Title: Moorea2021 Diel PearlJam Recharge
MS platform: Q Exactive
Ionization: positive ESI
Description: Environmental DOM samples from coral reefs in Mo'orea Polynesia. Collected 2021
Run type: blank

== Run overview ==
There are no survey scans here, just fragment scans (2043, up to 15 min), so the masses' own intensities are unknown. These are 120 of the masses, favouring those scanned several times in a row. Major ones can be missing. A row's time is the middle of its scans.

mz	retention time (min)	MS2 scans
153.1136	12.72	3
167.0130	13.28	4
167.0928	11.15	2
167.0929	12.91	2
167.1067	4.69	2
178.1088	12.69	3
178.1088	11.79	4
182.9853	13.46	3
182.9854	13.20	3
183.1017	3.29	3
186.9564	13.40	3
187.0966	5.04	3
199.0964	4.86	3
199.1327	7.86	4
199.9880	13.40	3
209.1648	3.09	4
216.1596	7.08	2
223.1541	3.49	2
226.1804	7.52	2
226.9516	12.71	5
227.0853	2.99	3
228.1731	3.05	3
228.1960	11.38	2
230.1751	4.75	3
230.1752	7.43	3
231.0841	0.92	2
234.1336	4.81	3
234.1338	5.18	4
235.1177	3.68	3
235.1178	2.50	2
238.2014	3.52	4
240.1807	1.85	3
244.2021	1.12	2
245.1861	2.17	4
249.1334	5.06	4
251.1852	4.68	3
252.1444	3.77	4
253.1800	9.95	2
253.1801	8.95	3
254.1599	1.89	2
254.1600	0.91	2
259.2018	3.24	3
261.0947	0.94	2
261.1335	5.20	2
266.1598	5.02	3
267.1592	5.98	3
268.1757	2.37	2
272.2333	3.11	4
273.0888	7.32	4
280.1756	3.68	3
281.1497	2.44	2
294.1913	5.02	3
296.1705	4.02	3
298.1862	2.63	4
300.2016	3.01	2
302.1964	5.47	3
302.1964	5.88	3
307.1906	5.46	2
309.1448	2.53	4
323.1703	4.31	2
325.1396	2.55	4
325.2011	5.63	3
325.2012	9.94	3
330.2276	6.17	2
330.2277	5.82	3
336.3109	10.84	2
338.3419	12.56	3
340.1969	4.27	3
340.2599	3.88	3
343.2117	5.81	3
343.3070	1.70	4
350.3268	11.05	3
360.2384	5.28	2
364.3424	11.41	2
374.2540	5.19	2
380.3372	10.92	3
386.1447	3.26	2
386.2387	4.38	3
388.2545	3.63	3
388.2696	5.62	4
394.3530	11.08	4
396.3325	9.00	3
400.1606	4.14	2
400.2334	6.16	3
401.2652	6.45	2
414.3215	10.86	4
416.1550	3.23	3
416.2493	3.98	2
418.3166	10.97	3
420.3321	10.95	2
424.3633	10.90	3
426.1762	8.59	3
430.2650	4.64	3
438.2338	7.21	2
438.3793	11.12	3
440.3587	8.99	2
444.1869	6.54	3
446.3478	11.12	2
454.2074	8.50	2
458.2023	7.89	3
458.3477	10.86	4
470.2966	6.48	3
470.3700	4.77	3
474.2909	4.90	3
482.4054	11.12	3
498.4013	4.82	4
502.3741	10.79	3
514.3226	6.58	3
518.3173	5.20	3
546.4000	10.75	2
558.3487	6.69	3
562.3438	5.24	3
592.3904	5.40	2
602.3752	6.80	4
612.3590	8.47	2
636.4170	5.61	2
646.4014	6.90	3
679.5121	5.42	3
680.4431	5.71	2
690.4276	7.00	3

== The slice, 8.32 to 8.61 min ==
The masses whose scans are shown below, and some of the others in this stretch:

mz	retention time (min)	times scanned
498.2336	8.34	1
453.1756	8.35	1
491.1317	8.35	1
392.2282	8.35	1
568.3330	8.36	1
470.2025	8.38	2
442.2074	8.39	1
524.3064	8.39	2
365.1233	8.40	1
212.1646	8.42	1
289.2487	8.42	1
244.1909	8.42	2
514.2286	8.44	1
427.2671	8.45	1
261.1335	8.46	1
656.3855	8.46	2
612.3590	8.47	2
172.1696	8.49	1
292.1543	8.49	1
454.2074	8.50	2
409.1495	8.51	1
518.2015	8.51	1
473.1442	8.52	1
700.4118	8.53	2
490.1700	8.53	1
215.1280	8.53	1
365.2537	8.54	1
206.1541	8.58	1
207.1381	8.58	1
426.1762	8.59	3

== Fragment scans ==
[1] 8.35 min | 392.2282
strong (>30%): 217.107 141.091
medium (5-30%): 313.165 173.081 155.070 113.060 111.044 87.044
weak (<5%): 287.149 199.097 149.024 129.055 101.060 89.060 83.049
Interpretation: Likely formula C18H30O8 ([M+NH4]+, ion C18H34NO8+). Confidence 0.88.
Fragment ions:
- m/z 313.165 C16H25O6+
- m/z 217.107 C10H17O5+
- m/z 173.081 C8H13O4+
- m/z 155.070 C8H11O3+
- m/z 141.091 C8H13O2+
- m/z 113.060 C6H9O2+
- m/z 111.044 C6H7O2+
- m/z 87.044 C4H7O2+

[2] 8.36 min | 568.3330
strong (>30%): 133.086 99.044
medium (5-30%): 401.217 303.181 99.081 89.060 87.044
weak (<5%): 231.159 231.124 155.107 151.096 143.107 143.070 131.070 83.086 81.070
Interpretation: Likely formula C26H46O12 ([M+NH4]+, ion C26H50NO12+). Confidence 0.98. Class: Carboxylic acids and derivatives.
Fragment ions:
- m/z 303.181 C15H27O6+
- m/z 231.159 C12H23O4+
- m/z 143.070 C7H11O3+
- m/z 133.086 C6H13O3+
- m/z 99.081 C6H11O+
- m/z 99.044 C5H7O2+
- m/z 89.060 C4H9O2+
- m/z 87.044 C4H7O2+
- m/z 81.070 C6H9+

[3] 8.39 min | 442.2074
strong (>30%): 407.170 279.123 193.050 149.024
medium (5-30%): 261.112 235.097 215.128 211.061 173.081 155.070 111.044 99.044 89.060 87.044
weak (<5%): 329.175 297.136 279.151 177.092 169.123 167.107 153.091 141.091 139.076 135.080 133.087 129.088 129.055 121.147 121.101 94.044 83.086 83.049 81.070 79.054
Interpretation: Likely formula C21H28O9 ([M+NH4]+, ion C21H32NO9+). Confidence 0.98.
Fragment ions:
- m/z 407.170 C21H27O8+ (loss of H2O + NH3)
- m/z 279.123 C15H19O5+
- m/z 261.112 C15H17O4+
- m/z 235.097 C13H15O4+
- m/z 215.128 C11H19O4+
- m/z 211.061 C10H11O5+
- m/z 193.050 C10H9O4+
- m/z 173.081 C8H13O4+
- m/z 155.070 C8H11O3+
- m/z 149.024 C8H5O3+
- m/z 129.055 C6H9O3+
- m/z 111.044 C6H7O2+
- m/z 99.044 C5H7O2+
- m/z 89.060 C4H9O2+
- m/z 87.044 C4H7O2+
- m/z 83.049 C5H7O+
- m/z 81.070 C6H9+

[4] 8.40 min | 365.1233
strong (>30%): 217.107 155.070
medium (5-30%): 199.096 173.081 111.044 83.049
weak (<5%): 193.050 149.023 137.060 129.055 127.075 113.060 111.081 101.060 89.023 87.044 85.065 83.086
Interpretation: Tentative composition C18H21O8+. Confidence 0.85.
Fragment ions:
- m/z 217.107 C10H17O5+
- m/z 199.096 C10H15O4+
- m/z 173.081 C8H13O4+
- m/z 155.070 C8H11O3+
- m/z 111.044 C6H7O2+
- m/z 83.086 C6H11+
- m/z 83.049 C5H7O+

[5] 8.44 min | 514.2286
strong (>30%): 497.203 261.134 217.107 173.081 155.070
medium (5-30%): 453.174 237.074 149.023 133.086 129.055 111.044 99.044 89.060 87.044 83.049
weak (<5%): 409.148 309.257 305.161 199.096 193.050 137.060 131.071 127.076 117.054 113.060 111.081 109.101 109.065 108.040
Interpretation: Likely formula C24H32O11 ([M+NH4]+, ion C24H36NO11+). Confidence 0.95. Class: Carboxylic acids and derivatives.
Fragment ions:
- m/z 497.203 C24H33O11+ (loss of NH3)
- m/z 261.134 C12H21O6+
- m/z 217.107 C10H17O5+
- m/z 193.050 C10H9O4+
- m/z 173.081 C8H13O4+
- m/z 155.070 C8H11O3+
- m/z 149.023 C8H5O3+
- m/z 133.086 C6H13O3+
- m/z 129.055 C6H9O3+
- m/z 127.076 C7H11O2+
- m/z 117.054 C5H9O3+
- m/z 111.044 C6H7O2+
- m/z 99.044 C5H7O2+
- m/z 89.060 C4H9O2+
- m/z 87.044 C4H7O2+
- m/z 83.049 C5H7O+

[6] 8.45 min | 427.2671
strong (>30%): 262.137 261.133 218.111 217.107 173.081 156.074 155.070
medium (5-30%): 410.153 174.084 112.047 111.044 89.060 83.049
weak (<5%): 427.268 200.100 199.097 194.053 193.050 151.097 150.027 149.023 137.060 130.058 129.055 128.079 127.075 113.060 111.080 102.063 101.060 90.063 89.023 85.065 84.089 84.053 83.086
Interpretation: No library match. No formula scored well. Low-mass fragments fit 173.081 C8H13O4+, 155.070 C8H11O3+, 111.044 C6H7O2+, 89.060 C4H9O2+, 83.049 C5H7O+.

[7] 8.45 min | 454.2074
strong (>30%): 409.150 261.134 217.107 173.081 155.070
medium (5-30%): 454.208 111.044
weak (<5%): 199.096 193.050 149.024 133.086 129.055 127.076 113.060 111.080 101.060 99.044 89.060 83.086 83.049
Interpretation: Tentative composition C22H32NO9+. Another ion of the same compound would help confirm this. Confidence 0.79.
Fragment ions:
- m/z 454.208 precursor
- m/z 409.150 C20H25O9+ (loss of C2H7N)
- m/z 261.134 C12H21O6+
- m/z 217.107 C10H17O5+
- m/z 173.081 C8H13O4+
- m/z 155.070 C8H11O3+
- m/z 111.044 C6H7O2+
- m/z 83.049 C5H7O+

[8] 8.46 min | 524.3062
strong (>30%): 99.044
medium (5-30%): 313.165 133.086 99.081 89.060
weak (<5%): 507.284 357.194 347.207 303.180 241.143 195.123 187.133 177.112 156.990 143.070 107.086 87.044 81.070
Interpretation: Likely formula C24H42O11 ([M+NH4]+, ion C24H46NO11+). Confidence 0.97. Class: Organooxygen compounds.
Fragment ions:
- m/z 133.086 C6H13O3+
- m/z 99.081 C6H11O+
- m/z 99.044 C5H7O2+
- m/z 89.060 C4H9O2+

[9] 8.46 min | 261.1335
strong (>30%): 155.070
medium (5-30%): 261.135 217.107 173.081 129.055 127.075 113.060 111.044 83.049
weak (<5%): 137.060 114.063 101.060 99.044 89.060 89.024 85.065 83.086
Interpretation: Reads as magnesium adduct ion (MgC12H19N3O2+). Confidence 0.65.

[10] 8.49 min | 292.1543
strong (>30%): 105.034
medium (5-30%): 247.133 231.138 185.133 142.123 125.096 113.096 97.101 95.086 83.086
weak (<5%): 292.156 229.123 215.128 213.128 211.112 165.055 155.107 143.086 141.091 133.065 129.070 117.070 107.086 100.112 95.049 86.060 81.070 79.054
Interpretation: The ion is C16H22NO4+. Confidence 0.99.
Fragment ions:
- m/z 292.156 precursor
- m/z 247.133 C15H19O3+ (loss of CH3NO)
- m/z 231.138 C15H19O2+ (loss of CH3NO2)
- m/z 185.133 C14H17+
- m/z 142.123 C8H16NO+
- m/z 129.070 C10H9+
- m/z 125.096 C8H13O+
- m/z 113.096 C7H13O+
- m/z 105.034 C7H5O+
- m/z 97.101 C7H13+
- m/z 95.086 C7H11+
- m/z 83.086 C6H11+

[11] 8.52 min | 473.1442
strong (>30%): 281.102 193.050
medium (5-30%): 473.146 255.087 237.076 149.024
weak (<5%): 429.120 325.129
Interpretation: Tentative composition C24H25O10+. Confidence 0.75.
Fragment ions:
- m/z 473.146 precursor
- m/z 281.102 C14H17O6+
- m/z 255.087 C12H15O6+
- m/z 237.076 C12H13O5+
- m/z 193.050 C10H9O4+
- m/z 149.024 C8H5O3+

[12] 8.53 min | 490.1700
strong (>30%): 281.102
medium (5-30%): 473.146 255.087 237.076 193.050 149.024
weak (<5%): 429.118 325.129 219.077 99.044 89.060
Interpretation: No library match. No formula scored well.

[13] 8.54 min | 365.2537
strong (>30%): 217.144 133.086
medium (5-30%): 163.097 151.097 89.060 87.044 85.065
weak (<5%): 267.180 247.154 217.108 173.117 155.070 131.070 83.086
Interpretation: Likely formula C18H36O7 ([M+H]+, ion C18H37O7+). Confidence 0.73.
Fragment ions:
- m/z 247.154 C12H23O5+
- m/z 217.144 C11H21O4+
- m/z 163.097 C7H15O4+
- m/z 151.097 C6H15O4+
- m/z 133.086 C6H13O3+
- m/z 89.060 C4H9O2+
- m/z 87.044 C4H7O2+
- m/z 85.065 C5H9O+

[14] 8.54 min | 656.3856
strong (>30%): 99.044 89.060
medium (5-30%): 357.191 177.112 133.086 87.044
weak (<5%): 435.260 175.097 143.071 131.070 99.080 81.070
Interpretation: Likely formula C30H54O14 ([M+NH4]+, ion C30H58NO14+). Confidence 0.98. Class: Carboxylic acids and derivatives.
Fragment ions:
- m/z 435.260 C21H39O9+
- m/z 357.191 C18H29O7+
- m/z 177.112 C8H17O4+
- m/z 133.086 C6H13O3+
- m/z 99.044 C5H7O2+
- m/z 89.060 C4H9O2+
- m/z 87.044 C4H7O2+
- m/z 81.070 C6H9+

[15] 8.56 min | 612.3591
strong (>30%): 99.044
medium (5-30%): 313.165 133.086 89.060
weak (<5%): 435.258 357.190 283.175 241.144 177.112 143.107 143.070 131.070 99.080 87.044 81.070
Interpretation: Likely formula C28H50O13 ([M+NH4]+, ion C28H54NO13+). Confidence 0.99. Class: Carboxylic acids and derivatives.
Fragment ions:
- m/z 313.165 C16H25O6+
- m/z 133.086 C6H13O3+
- m/z 99.044 C5H7O2+
- m/z 89.060 C4H9O2+

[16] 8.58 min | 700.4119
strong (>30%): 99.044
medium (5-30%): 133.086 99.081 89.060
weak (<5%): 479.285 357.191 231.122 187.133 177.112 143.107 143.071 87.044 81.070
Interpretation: Likely formula C32H58O15 ([M+NH4]+, ion C32H62NO15+). Confidence 0.99. Class: Carboxylic acids and derivatives.
Fragment ions:
- m/z 357.191 C18H29O7+
- m/z 133.086 C6H13O3+
- m/z 99.081 C6H11O+
- m/z 99.044 C5H7O2+
- m/z 89.060 C4H9O2+
- m/z 87.044 C4H7O2+

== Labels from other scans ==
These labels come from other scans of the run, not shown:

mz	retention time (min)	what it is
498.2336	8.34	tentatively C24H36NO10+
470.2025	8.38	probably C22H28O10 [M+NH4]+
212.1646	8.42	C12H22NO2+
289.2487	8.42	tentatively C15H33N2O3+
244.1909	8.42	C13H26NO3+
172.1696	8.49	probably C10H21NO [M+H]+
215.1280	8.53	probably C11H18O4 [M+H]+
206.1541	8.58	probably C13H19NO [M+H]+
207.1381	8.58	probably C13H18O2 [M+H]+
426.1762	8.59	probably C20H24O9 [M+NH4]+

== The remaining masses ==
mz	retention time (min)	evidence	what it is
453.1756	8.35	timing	probably [M+H]+ of the molecule that gives 470.2025 (C22H28O10)
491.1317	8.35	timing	probably [M+K]+ of the molecule that gives 470.2025 (C22H28O10)
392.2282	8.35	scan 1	probably C18H30O8 [M+NH4]+, in a PEG-type series, so probably a contaminant
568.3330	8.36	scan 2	probably C26H46O12 [M+NH4]+, in a PEG-type series, so probably a contaminant
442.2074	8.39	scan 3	probably C21H28O9 [M+NH4]+
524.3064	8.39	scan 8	probably C24H42O11 [M+NH4]+, in a PEG-type series, so probably a contaminant
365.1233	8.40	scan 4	tentatively C18H21O8+
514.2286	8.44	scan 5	probably C24H32O11 [M+NH4]+
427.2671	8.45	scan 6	unlabelled
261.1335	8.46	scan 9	probably a magnesium adduct ion
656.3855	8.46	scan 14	probably C30H54O14 [M+NH4]+, in a PEG-type series, so probably a contaminant
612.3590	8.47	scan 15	probably C28H50O13 [M+NH4]+, in a PEG-type series, so probably a contaminant
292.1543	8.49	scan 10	C16H22NO4+
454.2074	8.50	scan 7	tentatively C22H32NO9+
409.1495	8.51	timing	probably [M+H]+ of the molecule that gives 426.1762 (C20H24O9)
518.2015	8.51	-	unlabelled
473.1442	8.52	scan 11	tentatively C24H25O10+
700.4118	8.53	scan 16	probably C32H58O15 [M+NH4]+, in a PEG-type series, so probably a contaminant
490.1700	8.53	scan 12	unlabelled
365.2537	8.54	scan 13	probably C18H36O7 [M+H]+

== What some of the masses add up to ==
- At 8.38 min, 3 masses probably come from one molecule, C22H28O10: 470.2025 [M+NH4]+, 453.1756 [M+H]+ and 491.1317 [M+K]+.
- At 8.59 min, 2 masses probably come from one molecule, C20H24O9: 426.1762 [M+NH4]+ and 409.1495 [M+H]+.